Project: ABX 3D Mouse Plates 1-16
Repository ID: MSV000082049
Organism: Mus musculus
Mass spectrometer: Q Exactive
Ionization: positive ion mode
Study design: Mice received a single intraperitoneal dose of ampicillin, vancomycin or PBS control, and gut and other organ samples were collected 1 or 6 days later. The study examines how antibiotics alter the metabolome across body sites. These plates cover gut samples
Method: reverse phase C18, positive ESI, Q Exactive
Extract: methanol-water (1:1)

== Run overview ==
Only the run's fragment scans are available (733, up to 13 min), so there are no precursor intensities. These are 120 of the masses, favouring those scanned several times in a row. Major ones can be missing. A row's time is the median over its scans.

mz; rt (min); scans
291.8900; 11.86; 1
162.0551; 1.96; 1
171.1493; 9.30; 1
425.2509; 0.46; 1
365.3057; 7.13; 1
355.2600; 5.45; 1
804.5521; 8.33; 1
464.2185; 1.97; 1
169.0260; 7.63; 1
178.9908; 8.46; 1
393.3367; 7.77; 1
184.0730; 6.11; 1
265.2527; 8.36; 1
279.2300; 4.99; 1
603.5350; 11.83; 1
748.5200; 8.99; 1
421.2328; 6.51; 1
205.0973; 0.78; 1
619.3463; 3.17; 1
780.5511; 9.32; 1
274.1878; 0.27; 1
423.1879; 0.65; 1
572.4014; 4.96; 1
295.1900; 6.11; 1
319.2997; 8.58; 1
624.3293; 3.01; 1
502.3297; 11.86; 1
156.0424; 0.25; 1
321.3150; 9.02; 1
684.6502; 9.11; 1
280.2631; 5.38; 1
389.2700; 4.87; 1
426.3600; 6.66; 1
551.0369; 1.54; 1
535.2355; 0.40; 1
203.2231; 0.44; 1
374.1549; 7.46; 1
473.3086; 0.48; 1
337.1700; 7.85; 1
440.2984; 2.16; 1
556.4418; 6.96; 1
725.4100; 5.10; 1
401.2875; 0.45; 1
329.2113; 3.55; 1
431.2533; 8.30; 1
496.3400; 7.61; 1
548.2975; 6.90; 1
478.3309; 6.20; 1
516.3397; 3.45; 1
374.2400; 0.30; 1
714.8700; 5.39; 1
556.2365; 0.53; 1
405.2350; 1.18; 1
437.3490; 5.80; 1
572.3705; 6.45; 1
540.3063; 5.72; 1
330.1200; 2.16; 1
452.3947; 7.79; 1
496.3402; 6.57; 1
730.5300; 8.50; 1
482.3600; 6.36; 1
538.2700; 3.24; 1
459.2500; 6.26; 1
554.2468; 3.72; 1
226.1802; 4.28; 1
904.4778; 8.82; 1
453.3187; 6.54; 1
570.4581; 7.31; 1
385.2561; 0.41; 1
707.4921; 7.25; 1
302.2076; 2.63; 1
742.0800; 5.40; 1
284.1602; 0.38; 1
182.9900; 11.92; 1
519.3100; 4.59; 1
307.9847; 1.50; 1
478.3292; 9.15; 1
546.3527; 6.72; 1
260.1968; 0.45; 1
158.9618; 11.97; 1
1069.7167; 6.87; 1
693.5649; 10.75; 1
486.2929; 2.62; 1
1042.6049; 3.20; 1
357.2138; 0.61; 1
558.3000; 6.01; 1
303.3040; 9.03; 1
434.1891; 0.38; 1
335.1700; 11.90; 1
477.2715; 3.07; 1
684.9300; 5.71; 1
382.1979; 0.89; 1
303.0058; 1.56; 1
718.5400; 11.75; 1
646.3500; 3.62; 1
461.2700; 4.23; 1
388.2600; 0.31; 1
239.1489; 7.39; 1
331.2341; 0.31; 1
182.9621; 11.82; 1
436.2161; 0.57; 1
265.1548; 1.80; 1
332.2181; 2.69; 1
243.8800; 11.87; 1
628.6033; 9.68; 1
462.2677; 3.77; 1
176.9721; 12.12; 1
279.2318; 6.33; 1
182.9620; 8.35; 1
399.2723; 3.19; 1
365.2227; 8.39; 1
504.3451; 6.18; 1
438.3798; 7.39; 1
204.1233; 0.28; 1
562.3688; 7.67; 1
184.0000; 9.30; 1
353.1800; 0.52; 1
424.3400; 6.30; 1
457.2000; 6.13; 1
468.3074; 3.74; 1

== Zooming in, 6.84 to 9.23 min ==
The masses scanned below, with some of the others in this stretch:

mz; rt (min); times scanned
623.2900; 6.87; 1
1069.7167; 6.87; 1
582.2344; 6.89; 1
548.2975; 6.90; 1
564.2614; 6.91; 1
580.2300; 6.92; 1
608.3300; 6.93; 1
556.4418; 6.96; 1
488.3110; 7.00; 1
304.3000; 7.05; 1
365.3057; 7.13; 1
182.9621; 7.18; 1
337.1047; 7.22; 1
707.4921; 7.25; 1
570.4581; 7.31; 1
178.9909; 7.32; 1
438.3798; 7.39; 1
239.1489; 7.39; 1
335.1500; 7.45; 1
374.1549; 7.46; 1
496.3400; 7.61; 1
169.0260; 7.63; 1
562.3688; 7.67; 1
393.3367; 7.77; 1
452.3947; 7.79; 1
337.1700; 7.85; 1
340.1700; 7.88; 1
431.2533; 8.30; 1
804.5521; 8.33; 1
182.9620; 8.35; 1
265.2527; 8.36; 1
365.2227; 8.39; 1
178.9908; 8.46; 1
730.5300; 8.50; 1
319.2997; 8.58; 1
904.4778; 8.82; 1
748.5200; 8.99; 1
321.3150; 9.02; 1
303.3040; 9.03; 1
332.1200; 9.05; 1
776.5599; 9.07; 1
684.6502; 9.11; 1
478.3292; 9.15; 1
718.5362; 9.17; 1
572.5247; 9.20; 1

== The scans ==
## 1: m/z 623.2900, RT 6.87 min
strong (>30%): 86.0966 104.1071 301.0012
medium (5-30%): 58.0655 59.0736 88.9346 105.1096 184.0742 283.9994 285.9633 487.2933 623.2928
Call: Low-mass fragments fit 104.1071 C5H14NO+, 86.0966 C5H12N+, 58.0655 C3H8N+. Possible markers: 104.1071 (choline). No formula scored well. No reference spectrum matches.

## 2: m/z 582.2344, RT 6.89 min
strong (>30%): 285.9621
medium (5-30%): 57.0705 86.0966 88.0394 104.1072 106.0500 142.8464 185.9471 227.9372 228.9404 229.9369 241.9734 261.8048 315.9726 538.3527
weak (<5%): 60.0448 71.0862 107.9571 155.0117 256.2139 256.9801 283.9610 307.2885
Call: Low-mass fragments fit 106.0500 C3H8NO3+, 104.1072 C5H14NO+, 88.0394 C3H6NO2+, 86.0966 C5H12N+, 57.0705 C4H9+. Possible markers: 104.1072 (choline). No formula scored well. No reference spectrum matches.

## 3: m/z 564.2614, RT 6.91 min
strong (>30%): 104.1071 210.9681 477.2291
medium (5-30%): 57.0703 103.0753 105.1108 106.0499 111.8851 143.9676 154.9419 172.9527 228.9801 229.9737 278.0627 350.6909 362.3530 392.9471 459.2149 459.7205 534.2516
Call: Losses from the precursor: CH2O to 534.2516. Low-mass fragments fit 106.0499 C3H8NO3+, 104.1071 C5H14NO+, 103.0753 C5H11O2+, 57.0703 C4H9+. Possible markers: 104.1071 (choline). No formula scored well. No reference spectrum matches.

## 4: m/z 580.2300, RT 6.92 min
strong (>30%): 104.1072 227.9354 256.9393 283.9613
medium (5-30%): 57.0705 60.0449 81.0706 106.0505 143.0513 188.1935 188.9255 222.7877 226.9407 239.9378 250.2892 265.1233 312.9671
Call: Low-mass fragments fit 106.0505 C3H8NO3+, 104.1072 C5H14NO+, 81.0706 C6H9+, 60.0449 C2H6NO+, 57.0705 C4H9+. Possible markers: 104.1072 (choline). No formula scored well. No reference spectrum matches.

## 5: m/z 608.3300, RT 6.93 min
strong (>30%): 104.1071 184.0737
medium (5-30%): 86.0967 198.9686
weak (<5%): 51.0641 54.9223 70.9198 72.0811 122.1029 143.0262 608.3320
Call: Low-mass fragments fit 104.1071 C5H14NO+, 86.0967 C5H12N+. Possible markers: 104.1071 (choline). No formula scored well. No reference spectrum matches.

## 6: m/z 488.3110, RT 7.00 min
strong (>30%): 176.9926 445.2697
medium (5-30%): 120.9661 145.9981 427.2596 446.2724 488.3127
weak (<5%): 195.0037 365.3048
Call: Likely the lipid LPE O-18:1 (C23H48NO6P, [M+Na]+). Estimated probability 0.72.
Peaks: m/z 145.9981 C2H6NNaO3P+ | m/z 176.9926 C3H7NaO5P+ | m/z 195.0037 C3H9NaO6P+ | m/z 427.2596 C21H41NaO5P+ | m/z 445.2697 C21H43NaO6P+ | m/z 488.3127 C23H48NNaO6P+ precursor

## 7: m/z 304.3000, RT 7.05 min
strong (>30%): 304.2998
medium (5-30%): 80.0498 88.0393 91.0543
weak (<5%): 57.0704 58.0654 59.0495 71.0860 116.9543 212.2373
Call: Tentatively Benzododecinium, CCCCCCCCCCCC[N+](C)(C)Cc1ccccc1 or a related isomer (C21H38N, [M]+). Estimated probability 0.67.
Peaks: m/z 57.0704 C4H9+ | m/z 58.0654 C3H8N+ | m/z 71.0860 C5H11+ | m/z 80.0498 C5H6N+ | m/z 91.0543 C7H7+ | m/z 212.2373 C14H30N+ | m/z 304.2998 C21H38N+ precursor

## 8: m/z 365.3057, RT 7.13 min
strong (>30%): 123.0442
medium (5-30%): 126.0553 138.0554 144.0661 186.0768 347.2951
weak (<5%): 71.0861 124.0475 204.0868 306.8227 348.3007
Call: Best ion formula, uncertain: C23H41O3+. This ion alone may not settle the call. Estimated probability 0.83.
Peaks: m/z 123.0442 C7H7O2+ | m/z 347.2951 C23H39O2+

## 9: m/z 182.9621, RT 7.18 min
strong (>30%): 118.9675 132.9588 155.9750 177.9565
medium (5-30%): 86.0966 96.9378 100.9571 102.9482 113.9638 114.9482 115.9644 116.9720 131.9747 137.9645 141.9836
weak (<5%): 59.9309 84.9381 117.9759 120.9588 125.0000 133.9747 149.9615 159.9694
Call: Reads as inorganic or metal-containing ion. Estimated probability 0.80.

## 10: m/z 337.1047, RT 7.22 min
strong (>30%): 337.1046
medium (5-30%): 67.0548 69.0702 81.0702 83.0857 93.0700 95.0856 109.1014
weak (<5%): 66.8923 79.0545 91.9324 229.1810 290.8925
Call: Best ion formula, uncertain: C18H18NaO5+. Estimated probability 0.77.
Peaks: m/z 67.0548 C5H7+ | m/z 69.0702 C5H9+ | m/z 79.0545 C6H7+ | m/z 81.0702 C6H9+ | m/z 83.0857 C6H11+ | m/z 93.0700 C7H9+ | m/z 95.0856 C7H11+ | m/z 109.1014 C8H13+ | m/z 337.1046 C18H18NaO5+ precursor

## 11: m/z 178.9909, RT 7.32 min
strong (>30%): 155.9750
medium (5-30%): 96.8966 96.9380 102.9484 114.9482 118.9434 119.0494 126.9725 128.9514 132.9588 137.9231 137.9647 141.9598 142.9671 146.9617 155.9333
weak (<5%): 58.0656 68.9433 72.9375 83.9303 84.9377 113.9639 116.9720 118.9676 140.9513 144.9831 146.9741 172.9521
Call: Reads as inorganic or metal-containing ion. Estimated probability 0.80.

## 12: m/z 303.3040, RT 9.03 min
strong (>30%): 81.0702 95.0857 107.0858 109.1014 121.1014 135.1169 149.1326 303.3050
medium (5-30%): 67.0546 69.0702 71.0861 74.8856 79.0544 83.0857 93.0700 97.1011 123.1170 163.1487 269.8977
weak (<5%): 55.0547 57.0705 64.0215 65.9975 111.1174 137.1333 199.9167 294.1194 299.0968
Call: Ion formula C22H39+; adduct and structure open. Estimated probability 0.98.
Chance of each structure for C22H40O [M+H-H2O]+: 5% 2-ethyl-3-[(2Z,5Z)-octadeca-2,5-dienyl]oxirane, CCCCCCCCCCCCC=CCC=CCC1OC1CC | 3% CCC=CCC=CCC=CC(O)CCCCCCCCCCC (in silico) | 3% 2-dodecyl-3-[(2Z,5Z)-octa-2,5-dienyl]oxirane, CCC=CCC=CCC1OC1CCCCCCCCCCCC | 89% none of these
Peaks: m/z 55.0547 C4H7+ | m/z 57.0705 C4H9+ | m/z 67.0546 C5H7+ | m/z 69.0702 C5H9+ | m/z 71.0861 C5H11+ | m/z 79.0544 C6H7+ | m/z 81.0702 C6H9+ | m/z 83.0857 C6H11+ | m/z 93.0700 C7H9+ | m/z 95.0857 C7H11+ | m/z 97.1011 C7H13+ | m/z 107.0858 C8H11+ | m/z 109.1014 C8H13+ | m/z 111.1174 C8H15+ | m/z 121.1014 C9H13+ | m/z 123.1170 C9H15+ | m/z 135.1169 C10H15+ | m/z 137.1333 C10H17+ | m/z 149.1326 C11H17+ | m/z 163.1487 C12H19+ | m/z 303.3050 C22H39+ precursor

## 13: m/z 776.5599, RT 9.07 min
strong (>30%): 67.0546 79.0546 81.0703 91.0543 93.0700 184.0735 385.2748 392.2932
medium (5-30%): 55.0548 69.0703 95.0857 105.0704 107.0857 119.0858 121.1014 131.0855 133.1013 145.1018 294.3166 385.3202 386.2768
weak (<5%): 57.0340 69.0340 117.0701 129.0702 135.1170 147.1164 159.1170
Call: Ion formula C45H79NO7P+; adduct and structure open. Estimated probability 1.00. Likely class: Glycerophospholipids.
Peaks: m/z 55.0548 C4H7+ | m/z 57.0340 C3H5O+ | m/z 67.0546 C5H7+ | m/z 69.0340 C4H5O+ | m/z 69.0703 C5H9+ | m/z 79.0546 C6H7+ | m/z 81.0703 C6H9+ | m/z 91.0543 C7H7+ | m/z 93.0700 C7H9+ | m/z 95.0857 C7H11+ | m/z 105.0704 C8H9+ | m/z 107.0857 C8H11+ | m/z 117.0701 C9H9+ | m/z 119.0858 C9H11+ | m/z 121.1014 C9H13+ | m/z 129.0702 C10H9+ | m/z 131.0855 C10H11+ | m/z 133.1013 C10H13+ | m/z 135.1170 C10H15+ | m/z 145.1018 C11H13+ | m/z 184.0735 C5H15NO4P+ | m/z 294.3166 C20H40N+ | m/z 385.2748 C25H37O3+ | m/z 392.2932 C20H43NO4P+

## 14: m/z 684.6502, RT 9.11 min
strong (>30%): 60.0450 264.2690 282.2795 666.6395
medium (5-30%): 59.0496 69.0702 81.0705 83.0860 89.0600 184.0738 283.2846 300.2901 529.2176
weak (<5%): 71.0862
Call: Ion C42H86NO5+, likely [M+H]+ of C42H85NO5; structure open. Estimated probability 0.99.
Peaks: m/z 59.0496 C3H7O+ | m/z 60.0450 C2H6NO+ | m/z 69.0702 C5H9+ | m/z 71.0862 C5H11+ | m/z 81.0705 C6H9+ | m/z 83.0860 C6H11+ | m/z 264.2690 C18H34N+ | m/z 282.2795 C18H36NO+ | m/z 300.2901 C18H38NO2+ | m/z 666.6395 C42H84NO4+

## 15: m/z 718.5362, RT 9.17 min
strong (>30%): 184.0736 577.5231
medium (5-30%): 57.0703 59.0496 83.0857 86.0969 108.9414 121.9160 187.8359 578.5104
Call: Formula only (level 4): ion C39H77NO8P+; adduct uncertain.
Peaks: m/z 57.0703 C4H9+ | m/z 59.0496 C3H7O+ | m/z 83.0857 C6H11+ | m/z 86.0969 C5H12N+ | m/z 184.0736 C5H15NO4P+

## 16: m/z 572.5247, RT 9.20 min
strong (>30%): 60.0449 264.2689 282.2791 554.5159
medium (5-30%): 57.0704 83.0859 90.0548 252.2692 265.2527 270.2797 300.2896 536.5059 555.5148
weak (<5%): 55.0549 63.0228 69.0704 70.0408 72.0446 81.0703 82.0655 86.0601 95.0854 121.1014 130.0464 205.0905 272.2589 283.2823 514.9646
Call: Ion C34H70NO5+, likely [M+H]+ of C34H69NO5; structure open. Estimated probability 0.99. Likely class: Sphingolipids.
Peaks: m/z 57.0704 C4H9+ | m/z 60.0449 C2H6NO+ | m/z 81.0703 C6H9+ | m/z 83.0859 C6H11+ | m/z 86.0601 C4H8NO+ | m/z 90.0548 C3H8NO2+ | m/z 121.1014 C9H13+ | m/z 252.2692 C17H34N+ | m/z 264.2689 C18H34N+ | m/z 265.2527 C18H33O+ | m/z 270.2797 C17H36NO+ | m/z 272.2589 C16H34NO2+ | m/z 282.2791 C18H36NO+ | m/z 300.2896 C18H38NO2+ | m/z 536.5059 C34H66NO3+ | m/z 554.5159 C34H68NO4+

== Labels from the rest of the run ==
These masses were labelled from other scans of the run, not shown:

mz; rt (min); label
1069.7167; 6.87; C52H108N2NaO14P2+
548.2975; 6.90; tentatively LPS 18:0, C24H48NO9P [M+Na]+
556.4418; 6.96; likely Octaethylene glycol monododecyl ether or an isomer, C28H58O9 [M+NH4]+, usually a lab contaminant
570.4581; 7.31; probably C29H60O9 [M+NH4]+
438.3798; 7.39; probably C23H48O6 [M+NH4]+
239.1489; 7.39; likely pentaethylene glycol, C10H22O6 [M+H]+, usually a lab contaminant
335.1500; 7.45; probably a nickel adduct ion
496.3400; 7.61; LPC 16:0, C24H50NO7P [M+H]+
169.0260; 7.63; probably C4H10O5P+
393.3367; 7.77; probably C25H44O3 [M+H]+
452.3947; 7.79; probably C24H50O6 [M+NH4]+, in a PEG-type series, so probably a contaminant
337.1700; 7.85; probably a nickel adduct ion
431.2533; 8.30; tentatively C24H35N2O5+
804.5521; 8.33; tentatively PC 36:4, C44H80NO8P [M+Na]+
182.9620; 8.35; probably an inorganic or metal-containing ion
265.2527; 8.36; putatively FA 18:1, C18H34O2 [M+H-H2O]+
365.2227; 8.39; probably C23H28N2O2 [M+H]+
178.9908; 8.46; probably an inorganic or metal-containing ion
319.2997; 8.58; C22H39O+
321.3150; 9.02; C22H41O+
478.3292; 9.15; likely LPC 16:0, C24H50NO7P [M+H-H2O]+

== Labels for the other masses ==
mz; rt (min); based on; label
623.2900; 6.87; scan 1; unlabelled
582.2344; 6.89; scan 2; unlabelled
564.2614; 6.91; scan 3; unlabelled
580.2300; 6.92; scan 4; unlabelled
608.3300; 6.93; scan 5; unlabelled
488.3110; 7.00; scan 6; likely LPE O-18:1, C23H48NO6P [M+Na]+
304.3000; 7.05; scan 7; tentatively Benzododecinium or an isomer, C21H38N [M]+, usually a lab contaminant
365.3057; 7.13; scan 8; tentatively C23H41O3+
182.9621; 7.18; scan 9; probably an inorganic or metal-containing ion
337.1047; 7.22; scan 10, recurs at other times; tentatively C18H18NaO5+ (perhaps background, or a peak's tail)
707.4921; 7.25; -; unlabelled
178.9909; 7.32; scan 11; probably an inorganic or metal-containing ion
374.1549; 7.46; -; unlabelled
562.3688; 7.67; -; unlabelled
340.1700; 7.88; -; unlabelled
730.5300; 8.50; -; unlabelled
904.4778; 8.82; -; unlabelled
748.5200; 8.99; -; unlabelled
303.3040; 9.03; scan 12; C22H39+
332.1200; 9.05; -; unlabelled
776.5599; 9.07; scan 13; C45H79NO7P+
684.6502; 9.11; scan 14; probably C42H85NO5 [M+H]+
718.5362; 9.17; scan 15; C39H77NO8P+
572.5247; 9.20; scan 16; probably C34H69NO5 [M+H]+